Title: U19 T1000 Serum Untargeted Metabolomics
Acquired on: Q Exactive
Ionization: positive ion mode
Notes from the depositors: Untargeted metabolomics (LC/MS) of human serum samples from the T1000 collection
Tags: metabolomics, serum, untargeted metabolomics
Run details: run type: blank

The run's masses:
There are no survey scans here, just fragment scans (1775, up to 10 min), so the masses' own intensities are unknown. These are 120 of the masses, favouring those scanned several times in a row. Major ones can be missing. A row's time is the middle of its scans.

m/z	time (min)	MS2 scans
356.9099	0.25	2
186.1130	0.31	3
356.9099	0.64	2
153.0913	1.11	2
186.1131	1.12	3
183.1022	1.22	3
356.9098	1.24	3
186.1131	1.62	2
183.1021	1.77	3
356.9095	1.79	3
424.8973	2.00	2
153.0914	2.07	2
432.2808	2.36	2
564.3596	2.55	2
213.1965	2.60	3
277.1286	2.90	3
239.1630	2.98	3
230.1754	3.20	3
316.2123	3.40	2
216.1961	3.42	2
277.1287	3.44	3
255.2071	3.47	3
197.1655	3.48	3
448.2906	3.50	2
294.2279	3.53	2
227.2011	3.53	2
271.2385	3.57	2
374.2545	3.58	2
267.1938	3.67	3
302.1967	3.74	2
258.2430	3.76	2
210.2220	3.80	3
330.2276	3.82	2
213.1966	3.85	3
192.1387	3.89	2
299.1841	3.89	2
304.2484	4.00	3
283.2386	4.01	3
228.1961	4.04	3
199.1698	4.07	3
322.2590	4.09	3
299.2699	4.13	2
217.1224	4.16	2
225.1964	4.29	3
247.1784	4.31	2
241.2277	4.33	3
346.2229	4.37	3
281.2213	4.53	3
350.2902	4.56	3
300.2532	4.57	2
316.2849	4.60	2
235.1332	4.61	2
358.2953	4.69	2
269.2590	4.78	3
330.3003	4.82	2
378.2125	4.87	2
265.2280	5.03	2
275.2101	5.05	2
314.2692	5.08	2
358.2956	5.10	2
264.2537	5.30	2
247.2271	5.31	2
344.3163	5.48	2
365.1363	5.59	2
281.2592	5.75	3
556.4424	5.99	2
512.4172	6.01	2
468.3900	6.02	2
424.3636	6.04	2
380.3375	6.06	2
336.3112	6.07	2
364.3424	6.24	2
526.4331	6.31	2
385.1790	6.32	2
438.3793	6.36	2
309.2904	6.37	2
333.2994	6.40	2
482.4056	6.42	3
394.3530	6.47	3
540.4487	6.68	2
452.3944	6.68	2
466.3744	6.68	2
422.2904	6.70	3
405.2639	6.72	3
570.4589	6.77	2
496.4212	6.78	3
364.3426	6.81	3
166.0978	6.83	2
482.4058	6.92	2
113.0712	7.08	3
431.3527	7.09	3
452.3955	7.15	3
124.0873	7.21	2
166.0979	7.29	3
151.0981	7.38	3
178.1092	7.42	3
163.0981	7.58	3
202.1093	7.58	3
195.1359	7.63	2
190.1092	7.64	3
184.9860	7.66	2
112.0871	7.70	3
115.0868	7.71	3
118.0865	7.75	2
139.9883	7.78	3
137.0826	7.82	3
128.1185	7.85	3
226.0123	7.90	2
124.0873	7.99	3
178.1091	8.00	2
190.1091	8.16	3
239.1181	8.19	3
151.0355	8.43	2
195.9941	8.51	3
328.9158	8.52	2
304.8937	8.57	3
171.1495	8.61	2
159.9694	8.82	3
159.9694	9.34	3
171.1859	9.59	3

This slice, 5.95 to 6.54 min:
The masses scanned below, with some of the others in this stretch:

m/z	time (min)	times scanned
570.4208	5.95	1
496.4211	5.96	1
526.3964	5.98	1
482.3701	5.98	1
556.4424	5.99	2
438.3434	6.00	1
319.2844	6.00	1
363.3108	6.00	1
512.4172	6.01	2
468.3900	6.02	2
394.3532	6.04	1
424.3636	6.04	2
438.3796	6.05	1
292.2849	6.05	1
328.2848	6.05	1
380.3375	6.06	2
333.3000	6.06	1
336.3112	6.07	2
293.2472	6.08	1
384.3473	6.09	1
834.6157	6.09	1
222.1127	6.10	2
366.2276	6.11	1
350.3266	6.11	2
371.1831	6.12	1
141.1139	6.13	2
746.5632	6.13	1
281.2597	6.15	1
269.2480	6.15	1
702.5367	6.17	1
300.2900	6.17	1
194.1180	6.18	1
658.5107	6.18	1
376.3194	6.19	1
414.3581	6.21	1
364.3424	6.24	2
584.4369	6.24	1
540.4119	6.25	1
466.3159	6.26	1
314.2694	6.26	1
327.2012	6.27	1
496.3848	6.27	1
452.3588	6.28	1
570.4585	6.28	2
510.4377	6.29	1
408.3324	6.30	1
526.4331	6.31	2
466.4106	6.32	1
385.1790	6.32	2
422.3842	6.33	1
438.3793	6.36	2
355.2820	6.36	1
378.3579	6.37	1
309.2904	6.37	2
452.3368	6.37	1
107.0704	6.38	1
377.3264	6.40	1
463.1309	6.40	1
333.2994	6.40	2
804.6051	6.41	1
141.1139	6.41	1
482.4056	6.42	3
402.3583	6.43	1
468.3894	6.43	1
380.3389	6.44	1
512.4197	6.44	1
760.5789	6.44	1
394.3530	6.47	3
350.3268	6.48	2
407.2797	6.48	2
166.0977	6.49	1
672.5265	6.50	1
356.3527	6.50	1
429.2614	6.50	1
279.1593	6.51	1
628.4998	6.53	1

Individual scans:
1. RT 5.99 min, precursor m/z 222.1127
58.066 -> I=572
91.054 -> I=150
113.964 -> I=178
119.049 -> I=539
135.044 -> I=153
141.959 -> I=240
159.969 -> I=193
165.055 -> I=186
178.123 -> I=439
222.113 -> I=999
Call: Ion formula C12H16NO3+; adduct and structure open.

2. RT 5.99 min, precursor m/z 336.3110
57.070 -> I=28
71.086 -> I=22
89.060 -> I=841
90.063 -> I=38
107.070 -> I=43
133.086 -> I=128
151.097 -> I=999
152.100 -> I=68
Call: [M+NH4]+ of C18H38O4; probably Triethylene Glycol Monododecyl Ether, CCCCCCCCCCCCOCCOCCOCCO or a near isomer.

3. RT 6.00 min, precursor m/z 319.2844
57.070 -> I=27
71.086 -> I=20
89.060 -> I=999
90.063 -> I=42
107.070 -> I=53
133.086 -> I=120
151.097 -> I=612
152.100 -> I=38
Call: Elutes with scan 2, and the two masses fit one molecule, C18H38O4, as [M+NH4]+ there and [M+H]+ here. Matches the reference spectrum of Triethylene Glycol Monododecyl Ether. Formula C18H38O4, ion [M+H]+, structure CCCCCCCCCCCCOCCOCCOCCO. Branching and double-bond position are not determined by this spectrum.

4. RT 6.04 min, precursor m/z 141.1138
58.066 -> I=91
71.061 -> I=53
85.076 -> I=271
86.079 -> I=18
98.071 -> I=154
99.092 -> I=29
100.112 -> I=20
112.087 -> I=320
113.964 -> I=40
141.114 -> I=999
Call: Ion formula C6H13N4+; adduct and structure open. Class: Diazinanes.

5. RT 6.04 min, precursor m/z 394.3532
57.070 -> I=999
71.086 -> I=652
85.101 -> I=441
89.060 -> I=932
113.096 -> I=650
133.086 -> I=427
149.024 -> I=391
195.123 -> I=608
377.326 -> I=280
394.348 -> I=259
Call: Mass differences fit NH3 to 377.326. Assigned ions: 377.326 C21H45O5+, 195.123 C8H19O5+, 113.096 C7H13O+, 85.101 C6H13+, 71.086 C5H11+, 57.070 C4H9+. Tentatively 2-[2-[2-(2-tridecoxyethoxy)ethoxy]ethoxy]ethanol, CCCCCCCCCCCCCOCCOCCOCCOCCO or a related isomer (C21H44O5, [M+NH4]+). Class: Organooxygen compounds.
Candidates for C21H44O5 [M+NH4]+, with the chance of each: 2-[2-[2-(2-tridecoxyethoxy)ethoxy]ethoxy]ethanol, CCCCCCCCCCCCCOCCOCCOCCOCCO, p=0.23 | 2-[2-[2-[2-(11-methyldodecoxy)ethoxy]ethoxy]ethoxy]ethanol, CC(C)CCCCCCCCCCOCCOCCOCCOCCO, p=0.06 | something else, p=0.71

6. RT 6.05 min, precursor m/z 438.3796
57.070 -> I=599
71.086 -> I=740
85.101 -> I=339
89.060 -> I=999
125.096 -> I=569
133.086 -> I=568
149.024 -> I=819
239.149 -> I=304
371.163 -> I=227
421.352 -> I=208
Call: Ion C23H52NO6+, likely [M+NH4]+ of C23H48O6; structure open.
Candidates for C23H48O6 [M+NH4]+, with the chance of each: 2-[2-[2-[2-(2-tridecoxyethoxy)ethoxy]ethoxy]ethoxy]ethanol, CCCCCCCCCCCCCOCCOCCOCCOCCOCCO, p=0.18 | CC(C)CCCCCCCCCCOCCOCCOCCOCCOCCO, p=0.04 | something else, p=0.78

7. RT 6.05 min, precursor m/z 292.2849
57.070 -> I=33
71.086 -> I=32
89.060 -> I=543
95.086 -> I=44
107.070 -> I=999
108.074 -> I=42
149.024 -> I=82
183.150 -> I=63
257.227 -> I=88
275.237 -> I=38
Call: Fragments: 107.070 C4H11O3+, 95.086 C7H11+. Ion C16H38NO3+, likely [M+NH4]+ of C16H34O3; structure open.
Candidates for C16H34O3 [M+NH4]+, with the chance of each: 2-(2-dodecoxyethoxy)ethanol, CCCCCCCCCCCCOCCOCCO, p=0.37 | something else, p=0.63

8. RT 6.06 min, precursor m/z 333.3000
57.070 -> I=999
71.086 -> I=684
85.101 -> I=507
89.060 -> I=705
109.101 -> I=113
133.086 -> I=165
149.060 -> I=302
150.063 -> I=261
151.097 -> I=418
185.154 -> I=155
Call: Tentatively 2-[2-(2-tridecoxyethoxy)ethoxy]ethanol, CCCCCCCCCCCCCOCCOCCOCCO or a related isomer (C19H40O4, [M+H]+).

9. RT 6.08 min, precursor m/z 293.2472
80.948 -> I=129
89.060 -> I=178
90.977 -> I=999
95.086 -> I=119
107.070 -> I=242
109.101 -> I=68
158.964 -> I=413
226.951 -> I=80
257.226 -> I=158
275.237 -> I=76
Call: Mass differences fit 2 H2O to 257.226. Best ion formula, uncertain: C19H33O2+. This scan alone may not settle the call. Some main peaks are unassigned, so the spectrum may be mixed.

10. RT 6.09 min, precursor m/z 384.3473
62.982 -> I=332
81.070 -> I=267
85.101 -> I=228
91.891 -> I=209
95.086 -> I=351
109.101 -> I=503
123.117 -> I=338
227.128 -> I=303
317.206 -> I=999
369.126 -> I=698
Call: Fragments with one fitting formula: 123.117 C9H15+, 109.101 C8H13+, 95.086 C7H11+, 85.101 C6H13+, 81.070 C6H9+.

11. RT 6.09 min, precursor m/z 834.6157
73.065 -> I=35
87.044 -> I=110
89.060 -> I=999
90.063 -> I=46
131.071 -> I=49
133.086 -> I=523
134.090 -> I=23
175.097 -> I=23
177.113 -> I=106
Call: Tentatively CCCCCCCCCCCCCOCCOCCOCCOCCOCCOCCOCCOCCOCCOCCOCCOCCOCCOCCO or a related isomer (C41H84O15, [M+NH4]+).
Candidates for C41H84O15 [M+NH4]+, with the chance of each: CCCCCCCCCCCCCOCCOCCOCCOCCOCCOCCOCCOCCOCCOCCOCCOCCOCCOCCO, p=0.37 | CC(C)CCCCCCCCCCOCCOCCOCCOCCOCCOCCOCCOCCOCCOCCOCCOCCOCCOCCO, p=0.05 | something else, p=0.58

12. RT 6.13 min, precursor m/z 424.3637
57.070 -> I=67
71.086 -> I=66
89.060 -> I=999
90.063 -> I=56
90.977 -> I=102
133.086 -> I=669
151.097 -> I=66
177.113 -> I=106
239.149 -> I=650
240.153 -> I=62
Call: [M+NH4]+ of C22H46O6; probably Laureth-5, CCCCCCCCCCCCOCCOCCOCCOCCOCCO or a near isomer.
Candidates for C22H46O6 [M+NH4]+, with the chance of each: Laureth-5, CCCCCCCCCCCCOCCOCCOCCOCCOCCO, p=0.49 | CCCCCCCCCCC(C)OCCOCCOCCOCCOCCO, p=0.17 | CCCCCCCCCC(CC)OCCOCCOCCOCCOCCO, p=0.09 | CCCCCCCC(CCCC)OCCOCCOCCOCCOCCO, p=0.04 | something else, p=0.21

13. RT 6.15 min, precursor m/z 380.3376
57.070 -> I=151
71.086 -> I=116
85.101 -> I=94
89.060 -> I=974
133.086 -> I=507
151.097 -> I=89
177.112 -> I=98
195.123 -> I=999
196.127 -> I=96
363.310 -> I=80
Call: Fragments: 363.310 C20H43O5+, 195.123 C8H19O5+, 151.097 C6H15O4+, 85.101 C6H13+, 71.086 C5H11+, 57.070 C4H9+. Tentatively 3,6,9,12-Tetraoxatetracosan-1-ol, CCCCCCCCCCCCOCCOCCOCCOCCO or a related isomer (C20H42O5, [M+NH4]+).

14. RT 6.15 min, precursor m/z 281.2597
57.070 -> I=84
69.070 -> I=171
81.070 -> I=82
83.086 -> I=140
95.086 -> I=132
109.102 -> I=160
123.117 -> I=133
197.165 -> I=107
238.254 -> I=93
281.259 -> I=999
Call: Mass differences fit HNCO to 238.254. Fragments with one fitting formula: 123.117 C9H15+, 109.102 C8H13+, 95.086 C7H11+, 83.086 C6H11+, 69.070 C5H9+. Tentative formulas, best first: C17H33N2O+ 0.28.

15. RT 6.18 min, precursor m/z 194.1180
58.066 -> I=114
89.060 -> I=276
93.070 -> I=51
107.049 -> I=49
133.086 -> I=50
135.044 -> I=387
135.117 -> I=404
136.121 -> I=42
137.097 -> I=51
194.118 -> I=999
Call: Mass differences fit C3H9N to 135.044. Peaks explained: 135.117 C10H15+, 135.044 C8H7O2+, 58.066 C3H8N+. Best ion formula, uncertain: C11H16NO2+.

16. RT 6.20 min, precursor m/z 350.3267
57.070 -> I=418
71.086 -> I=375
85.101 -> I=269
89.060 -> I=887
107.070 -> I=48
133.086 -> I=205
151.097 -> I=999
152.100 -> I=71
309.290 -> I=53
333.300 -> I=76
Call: Appears at about the same time as scan 8, and the two masses fit one molecule, C19H40O4, as [M+H]+ there and [M+NH4]+ here. Tentatively 2-[2-(2-tridecoxyethoxy)ethoxy]ethanol, CCCCCCCCCCCCCOCCOCCOCCO or a related isomer (C19H40O4, [M+NH4]+). Class: Organooxygen compounds.

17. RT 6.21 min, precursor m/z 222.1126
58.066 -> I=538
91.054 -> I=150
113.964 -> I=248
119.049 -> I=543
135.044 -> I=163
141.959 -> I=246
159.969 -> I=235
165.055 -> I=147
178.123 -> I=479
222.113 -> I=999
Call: Ion formula C12H16NO3+; adduct and structure open.

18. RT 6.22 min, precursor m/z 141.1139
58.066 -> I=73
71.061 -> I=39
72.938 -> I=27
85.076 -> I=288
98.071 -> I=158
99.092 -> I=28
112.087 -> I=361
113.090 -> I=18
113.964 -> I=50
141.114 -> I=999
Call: Ion C6H13N4+, likely [M+H]+ of C6H12N4; structure open.

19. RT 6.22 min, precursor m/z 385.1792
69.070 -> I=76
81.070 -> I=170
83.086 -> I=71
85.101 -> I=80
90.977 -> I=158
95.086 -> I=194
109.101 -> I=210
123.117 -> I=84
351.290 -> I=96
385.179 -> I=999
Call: Best ion formula, uncertain: C21H30KO4+.

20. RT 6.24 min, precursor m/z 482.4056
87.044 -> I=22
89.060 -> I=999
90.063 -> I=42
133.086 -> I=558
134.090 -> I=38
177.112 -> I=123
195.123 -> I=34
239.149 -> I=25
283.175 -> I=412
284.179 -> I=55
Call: Ion C25H56NO7+, likely [M+NH4]+ of C25H52O7; structure open.
Candidates for C25H52O7 [M+NH4]+, with the chance of each: CCCCCCCCCCCCCOCCOCCOCCOCCOCCOCCO, p=0.27 | CCCCCCCCCCCC(C)OCCOCCOCCOCCOCCOCCO (in silico), p=0.08 | something else, p=0.65

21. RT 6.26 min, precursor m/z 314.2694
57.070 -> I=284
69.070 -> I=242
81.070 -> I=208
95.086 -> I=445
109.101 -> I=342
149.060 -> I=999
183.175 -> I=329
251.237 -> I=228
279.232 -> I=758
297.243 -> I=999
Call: Mass differences fit NH3 to 297.243, H2O + NH3 to 279.232. Ion formula C18H36NO3+; adduct and structure open.

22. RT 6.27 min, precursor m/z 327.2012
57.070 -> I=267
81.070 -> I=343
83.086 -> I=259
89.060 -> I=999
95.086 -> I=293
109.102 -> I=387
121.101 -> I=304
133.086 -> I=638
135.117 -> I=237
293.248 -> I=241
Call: Tentatively heptaethylene glycol, OCCOCCOCCOCCOCCOCCOCCO (C14H30O8, [M+H]+).
Candidates for C14H30O8 [M+H]+, with the chance of each: heptaethylene glycol, OCCOCCOCCOCCOCCOCCOCCO, p=0.56 | something else, p=0.44

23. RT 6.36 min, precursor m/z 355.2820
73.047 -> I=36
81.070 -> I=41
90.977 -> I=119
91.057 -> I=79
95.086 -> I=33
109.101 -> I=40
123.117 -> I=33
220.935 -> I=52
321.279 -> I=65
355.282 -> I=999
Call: Best ion formula, uncertain: C19H40NaO4+. Another ion of the same compound would help confirm this.

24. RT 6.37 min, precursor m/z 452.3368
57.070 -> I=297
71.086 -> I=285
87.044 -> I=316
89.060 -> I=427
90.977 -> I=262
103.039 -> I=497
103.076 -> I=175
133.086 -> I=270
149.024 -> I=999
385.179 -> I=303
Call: Ion C26H46NO5+, likely [M+NH4]+ of C26H42O5; structure open. This scan alone may not settle the call.

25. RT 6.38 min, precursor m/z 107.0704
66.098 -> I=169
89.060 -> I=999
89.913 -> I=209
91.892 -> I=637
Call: Mass differences fit H2O to 89.060. Ion C4H11O3+, likely [M+H]+ of C4H10O3; structure open.

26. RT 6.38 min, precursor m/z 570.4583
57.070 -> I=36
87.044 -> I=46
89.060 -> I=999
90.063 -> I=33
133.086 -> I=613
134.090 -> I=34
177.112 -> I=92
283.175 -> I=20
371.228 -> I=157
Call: Ion C29H64NO9+, likely [M+NH4]+ of C29H60O9; structure open.
Candidates for C29H60O9 [M+NH4]+, with the chance of each: CCCCCCCCCCCC(C)OCCOCCOCCOCCOCCOCCOCCOCCO, p=0.26 | CCCCCCCCCCCCCOCCOCCOCCOCCOCCOCCOCCOCCO, p=0.14 | CCCCCCCCCCC(CC)OCCOCCOCCOCCOCCOCCOCCOCCO (in silico), p=0.04 | CCCCCCC(CCCCCC)OCCOCCOCCOCCOCCOCCOCCOCCO (in silico), p=0.03 | something else, p=0.53

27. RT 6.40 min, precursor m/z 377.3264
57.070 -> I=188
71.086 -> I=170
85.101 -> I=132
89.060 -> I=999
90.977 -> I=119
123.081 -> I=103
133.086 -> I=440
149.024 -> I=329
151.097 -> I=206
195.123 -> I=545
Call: Assigned ions: 195.123 C8H19O5+, 151.097 C6H15O4+, 71.086 C5H11+, 57.070 C4H9+. Tentatively 2-[2-[2-(2-tridecoxyethoxy)ethoxy]ethoxy]ethanol, CCCCCCCCCCCCCOCCOCCOCCOCCO or a related isomer (C21H44O5, [M+H]+).

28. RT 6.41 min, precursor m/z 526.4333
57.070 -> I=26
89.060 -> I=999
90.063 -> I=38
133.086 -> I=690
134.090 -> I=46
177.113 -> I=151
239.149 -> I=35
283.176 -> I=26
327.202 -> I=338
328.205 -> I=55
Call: Ion C27H60NO8+, likely [M+NH4]+ of C27H56O8; structure open.
Candidates for C27H56O8 [M+NH4]+, with the chance of each: CCCCCCCCCCCCCOCCOCCOCCOCCOCCOCCOCCO, p=0.19 | CCCCCCCCCCCC(C)OCCOCCOCCOCCOCCOCCOCCO (in silico), p=0.10 | something else, p=0.71

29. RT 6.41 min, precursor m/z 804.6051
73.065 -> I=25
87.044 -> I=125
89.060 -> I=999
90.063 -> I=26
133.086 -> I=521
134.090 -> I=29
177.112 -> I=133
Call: Fragments with one fitting formula: 133.086 C6H13O3+, 89.060 C4H9O2+, 87.044 C4H7O2+. Possible markers: 133.086 (polyethylene glycol unit), 89.060 (polyethylene glycol unit).

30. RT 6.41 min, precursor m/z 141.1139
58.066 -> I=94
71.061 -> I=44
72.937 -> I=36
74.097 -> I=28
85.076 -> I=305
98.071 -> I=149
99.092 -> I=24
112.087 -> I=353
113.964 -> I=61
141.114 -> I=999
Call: Assigned product ions: 112.087 C5H10N3+, 98.071 C4H8N3+, 85.076 C4H9N2+. Ion C6H13N4+, likely [M+H]+ of C6H12N4; structure open. Class: Diazinanes.

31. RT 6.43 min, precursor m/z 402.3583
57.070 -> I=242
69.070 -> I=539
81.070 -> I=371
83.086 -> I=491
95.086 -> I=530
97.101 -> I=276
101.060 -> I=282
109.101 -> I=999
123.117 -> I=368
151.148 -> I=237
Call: Fragments: 109.101 C8H13+, 69.070 C5H9+. Ion C23H48NO4+, likely [M+NH4]+ of C23H44O4; structure open.

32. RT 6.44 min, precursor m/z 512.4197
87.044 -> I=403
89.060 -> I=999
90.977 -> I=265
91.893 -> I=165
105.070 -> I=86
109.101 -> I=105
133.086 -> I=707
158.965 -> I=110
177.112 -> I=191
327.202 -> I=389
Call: Fragments with one fitting formula: 133.086 C6H13O3+, 109.101 C8H13+, 105.070 C8H9+, 89.060 C4H9O2+, 87.044 C4H7O2+. Possible markers: 133.086 (polyethylene glycol unit), 89.060 (polyethylene glycol unit).

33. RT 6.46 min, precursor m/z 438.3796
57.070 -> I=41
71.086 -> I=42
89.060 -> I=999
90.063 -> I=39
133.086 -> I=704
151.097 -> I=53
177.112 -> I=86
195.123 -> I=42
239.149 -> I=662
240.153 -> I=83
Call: Ion C23H52NO6+, likely [M+NH4]+ of C23H48O6; structure open. Class: Organooxygen compounds.
Candidates for C23H48O6 [M+NH4]+, with the chance of each: 2-[2-[2-[2-(2-tridecoxyethoxy)ethoxy]ethoxy]ethoxy]ethanol, CCCCCCCCCCCCCOCCOCCOCCOCCOCCO, p=0.22 | CCCCCCCCCCCC(C)OCCOCCOCCOCCOCCO (in silico), p=0.05 | something else, p=0.73

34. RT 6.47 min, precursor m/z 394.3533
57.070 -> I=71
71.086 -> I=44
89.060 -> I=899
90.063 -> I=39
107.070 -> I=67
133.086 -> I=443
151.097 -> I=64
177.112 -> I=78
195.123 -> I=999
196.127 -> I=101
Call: Appears at about the same time as scan 27, and together they fit one molecule, C21H44O5, as [M+H]+ there and [M+NH4]+ here. So this ion is probably C21H48NO5+.
Candidates for C21H44O5 [M+NH4]+, with the chance of each: 2-[2-[2-(2-tridecoxyethoxy)ethoxy]ethoxy]ethanol, CCCCCCCCCCCCCOCCOCCOCCOCCO, p=0.13 | 2-[2-[2-(2-tridecan-7-yloxyethoxy)ethoxy]ethoxy]ethanol, CCCCCCC(CCCCCC)OCCOCCOCCOCCO, p=0.06 | CCCCCCCCCCCC(C)OCCOCCOCCOCCO (in silico), p=0.04 | something else, p=0.77

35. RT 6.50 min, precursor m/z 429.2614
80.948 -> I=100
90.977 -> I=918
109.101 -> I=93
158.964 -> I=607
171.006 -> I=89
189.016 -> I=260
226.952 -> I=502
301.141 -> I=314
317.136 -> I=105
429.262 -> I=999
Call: Assigned product ions: 317.136 C16H22NaO5+, 301.141 C16H22NaO4+, 189.016 C8H6NaO4+, 109.101 C8H13+. Ion C24H38NaO5+, likely [M+Na]+ of C24H38O5; structure open. Some main peaks are unassigned, so the spectrum may be mixed.

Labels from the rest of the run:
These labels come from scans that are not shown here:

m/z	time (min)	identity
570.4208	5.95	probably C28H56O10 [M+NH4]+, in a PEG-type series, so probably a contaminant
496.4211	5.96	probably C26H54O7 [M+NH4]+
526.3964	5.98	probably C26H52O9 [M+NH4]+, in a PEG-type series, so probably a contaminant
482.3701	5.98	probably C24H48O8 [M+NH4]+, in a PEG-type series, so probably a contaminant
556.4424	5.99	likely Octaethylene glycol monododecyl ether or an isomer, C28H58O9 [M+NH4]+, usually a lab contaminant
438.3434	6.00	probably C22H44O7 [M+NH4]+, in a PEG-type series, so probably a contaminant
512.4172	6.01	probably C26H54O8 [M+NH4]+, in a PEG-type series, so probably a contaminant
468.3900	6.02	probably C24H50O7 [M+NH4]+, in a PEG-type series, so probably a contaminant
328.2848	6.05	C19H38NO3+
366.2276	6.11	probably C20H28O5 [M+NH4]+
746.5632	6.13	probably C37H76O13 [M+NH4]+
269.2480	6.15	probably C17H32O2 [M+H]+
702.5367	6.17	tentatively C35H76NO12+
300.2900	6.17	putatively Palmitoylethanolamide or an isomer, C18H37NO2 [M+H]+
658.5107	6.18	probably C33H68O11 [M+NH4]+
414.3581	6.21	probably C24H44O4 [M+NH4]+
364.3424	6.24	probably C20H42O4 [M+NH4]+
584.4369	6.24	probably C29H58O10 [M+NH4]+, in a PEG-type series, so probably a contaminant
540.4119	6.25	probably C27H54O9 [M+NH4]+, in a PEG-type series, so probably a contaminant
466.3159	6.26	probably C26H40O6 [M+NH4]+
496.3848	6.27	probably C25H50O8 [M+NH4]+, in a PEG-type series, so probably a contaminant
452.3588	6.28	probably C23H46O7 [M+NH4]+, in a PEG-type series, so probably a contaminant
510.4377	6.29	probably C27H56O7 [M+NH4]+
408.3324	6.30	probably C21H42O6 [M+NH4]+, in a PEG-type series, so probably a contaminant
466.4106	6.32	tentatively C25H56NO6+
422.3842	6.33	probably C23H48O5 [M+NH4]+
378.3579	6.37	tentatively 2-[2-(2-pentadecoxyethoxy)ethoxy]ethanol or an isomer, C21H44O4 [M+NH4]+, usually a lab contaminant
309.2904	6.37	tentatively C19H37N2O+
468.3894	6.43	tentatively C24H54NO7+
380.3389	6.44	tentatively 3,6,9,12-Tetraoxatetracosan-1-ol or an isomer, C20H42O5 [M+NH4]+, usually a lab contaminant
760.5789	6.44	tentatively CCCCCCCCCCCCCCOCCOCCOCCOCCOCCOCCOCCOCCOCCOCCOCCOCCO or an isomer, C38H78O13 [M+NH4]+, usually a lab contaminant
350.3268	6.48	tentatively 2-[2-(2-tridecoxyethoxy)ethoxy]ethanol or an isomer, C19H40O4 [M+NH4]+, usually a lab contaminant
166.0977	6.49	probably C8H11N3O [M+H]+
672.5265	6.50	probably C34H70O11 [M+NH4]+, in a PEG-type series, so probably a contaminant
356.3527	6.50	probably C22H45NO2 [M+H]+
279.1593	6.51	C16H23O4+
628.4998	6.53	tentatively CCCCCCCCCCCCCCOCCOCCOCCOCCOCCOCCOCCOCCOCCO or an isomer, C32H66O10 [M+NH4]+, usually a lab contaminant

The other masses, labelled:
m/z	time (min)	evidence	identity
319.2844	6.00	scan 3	putatively Triethylene Glycol Monododecyl Ether or an isomer, C18H38O4 [M+H]+, usually a lab contaminant
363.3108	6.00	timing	probably [M+H]+ of the molecule that gives 380.3375 (tentatively 3,6,9,12-Tetraoxatetracosan-1-ol or an isomer), usually a lab contaminant
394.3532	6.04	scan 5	tentatively 2-[2-[2-(2-tridecoxyethoxy)ethoxy]ethoxy]ethanol or an isomer, C21H44O5 [M+NH4]+, usually a lab contaminant
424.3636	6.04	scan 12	likely Laureth-5 or an isomer, C22H46O6 [M+NH4]+, usually a lab contaminant
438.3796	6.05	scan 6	probably C23H48O6 [M+NH4]+, in a PEG-type series, so probably a contaminant
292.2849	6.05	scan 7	probably C16H34O3 [M+NH4]+, in a PEG-type series, so probably a contaminant
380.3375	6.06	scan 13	tentatively 3,6,9,12-Tetraoxatetracosan-1-ol or an isomer, C20H42O5 [M+NH4]+, usually a lab contaminant
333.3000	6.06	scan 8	tentatively 2-[2-(2-tridecoxyethoxy)ethoxy]ethanol or an isomer, C19H40O4 [M+H]+, usually a lab contaminant
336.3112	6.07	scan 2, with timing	probably [M+NH4]+ of the molecule that gives 319.2844 (putatively Triethylene Glycol Monododecyl Ether or an isomer), usually a lab contaminant
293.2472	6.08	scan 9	tentatively C19H33O2+ (the spectrum may be mixed)
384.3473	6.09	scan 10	not assigned
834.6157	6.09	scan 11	tentatively CCCCCCCCCCCCCOCCOCCOCCOCCOCCOCCOCCOCCOCCOCCOCCOCCOCCOCCO or an isomer, C41H84O15 [M+NH4]+, usually a lab contaminant
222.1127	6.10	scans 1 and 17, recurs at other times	C12H16NO3+ (perhaps background, or a peak's tail)
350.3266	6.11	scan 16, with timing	probably [M+NH4]+ of the molecule that gives 333.3000 (tentatively 2-[2-(2-tridecoxyethoxy)ethoxy]ethanol or an isomer), usually a lab contaminant
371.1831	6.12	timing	probably [M+Na]+ of the molecule that gives 366.2276 (C20H28O5)
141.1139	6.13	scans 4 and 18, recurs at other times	probably C6H12N4 [M+H]+ (perhaps background, or a peak's tail)
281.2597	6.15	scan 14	not assigned
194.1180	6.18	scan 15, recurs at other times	tentatively C11H16NO2+ (perhaps background, or a peak's tail)
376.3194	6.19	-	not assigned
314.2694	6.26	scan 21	C18H36NO3+
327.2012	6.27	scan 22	tentatively heptaethylene glycol, C14H30O8 [M+H]+, usually a lab contaminant
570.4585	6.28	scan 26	probably C29H60O9 [M+NH4]+, in a PEG-type series, so probably a contaminant
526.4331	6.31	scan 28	probably C27H56O8 [M+NH4]+, in a PEG-type series, so probably a contaminant
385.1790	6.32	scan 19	tentatively C21H30KO4+
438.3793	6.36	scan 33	probably C23H48O6 [M+NH4]+, in a PEG-type series, so probably a contaminant
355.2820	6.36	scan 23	tentatively C19H40NaO4+
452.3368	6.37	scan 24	probably C26H42O5 [M+NH4]+
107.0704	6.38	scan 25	probably C4H10O3 [M+H]+
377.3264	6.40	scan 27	tentatively 2-[2-[2-(2-tridecoxyethoxy)ethoxy]ethoxy]ethanol or an isomer, C21H44O5 [M+H]+, usually a lab contaminant
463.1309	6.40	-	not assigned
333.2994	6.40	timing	probably [M+H]+ of the molecule that gives 350.3268 (tentatively 2-[2-(2-tridecoxyethoxy)ethoxy]ethanol or an isomer), usually a lab contaminant
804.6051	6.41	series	probably a PEG-type polymer or detergent, one of a series 44.026 Da apart in neutral mass
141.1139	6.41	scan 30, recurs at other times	probably C6H12N4 [M+H]+ (perhaps background, or a peak's tail)
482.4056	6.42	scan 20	probably C25H52O7 [M+NH4]+, in a PEG-type series, so probably a contaminant
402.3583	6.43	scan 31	probably C23H44O4 [M+NH4]+
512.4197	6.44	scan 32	not assigned
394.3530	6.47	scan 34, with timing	probably [M+NH4]+ of the molecule that gives 377.3264 (C21H44O5), usually a lab contaminant
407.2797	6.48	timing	probably [M+H]+ of the molecule that gives 429.2614 (C24H38O5)
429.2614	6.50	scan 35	probably C24H38O5 [M+Na]+ (the spectrum may be mixed)

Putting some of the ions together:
- At 6.00 min, 2 masses probably come from one molecule, putatively Triethylene Glycol Monododecyl Ether or an isomer (C18H38O4), usually a lab contaminant: 319.2844 [M+H]+ and 336.3112 [M+NH4]+.
- At 6.06 min, 2 masses probably come from one molecule, tentatively 3,6,9,12-Tetraoxatetracosan-1-ol or an isomer (C20H42O5), usually a lab contaminant: 380.3375 [M+NH4]+ and 363.3108 [M+H]+.
- At 6.06 min, 2 masses probably come from one molecule, tentatively 2-[2-(2-tridecoxyethoxy)ethoxy]ethanol or an isomer (C19H40O4), usually a lab contaminant: 333.3000 [M+H]+ and 350.3266 [M+NH4]+.
- At 6.11 min, 2 masses probably come from one molecule, C20H28O5: 366.2276 [M+NH4]+ and 371.1831 [M+Na]+.
- At 6.40 min, 2 masses probably come from one molecule, tentatively 2-[2-[2-(2-tridecoxyethoxy)ethoxy]ethoxy]ethanol or an isomer (C21H44O5), usually a lab contaminant: 377.3264 [M+H]+ and 394.3530 [M+NH4]+.
- At 6.48 min, 2 masses probably come from one molecule, tentatively 2-[2-(2-tridecoxyethoxy)ethoxy]ethanol or an isomer (C19H40O4), usually a lab contaminant: 350.3268 [M+NH4]+ and 333.2994 [M+H]+.
- At 6.50 min, 2 masses probably come from one molecule, C24H38O5: 429.2614 [M+Na]+ and 407.2797 [M+H]+.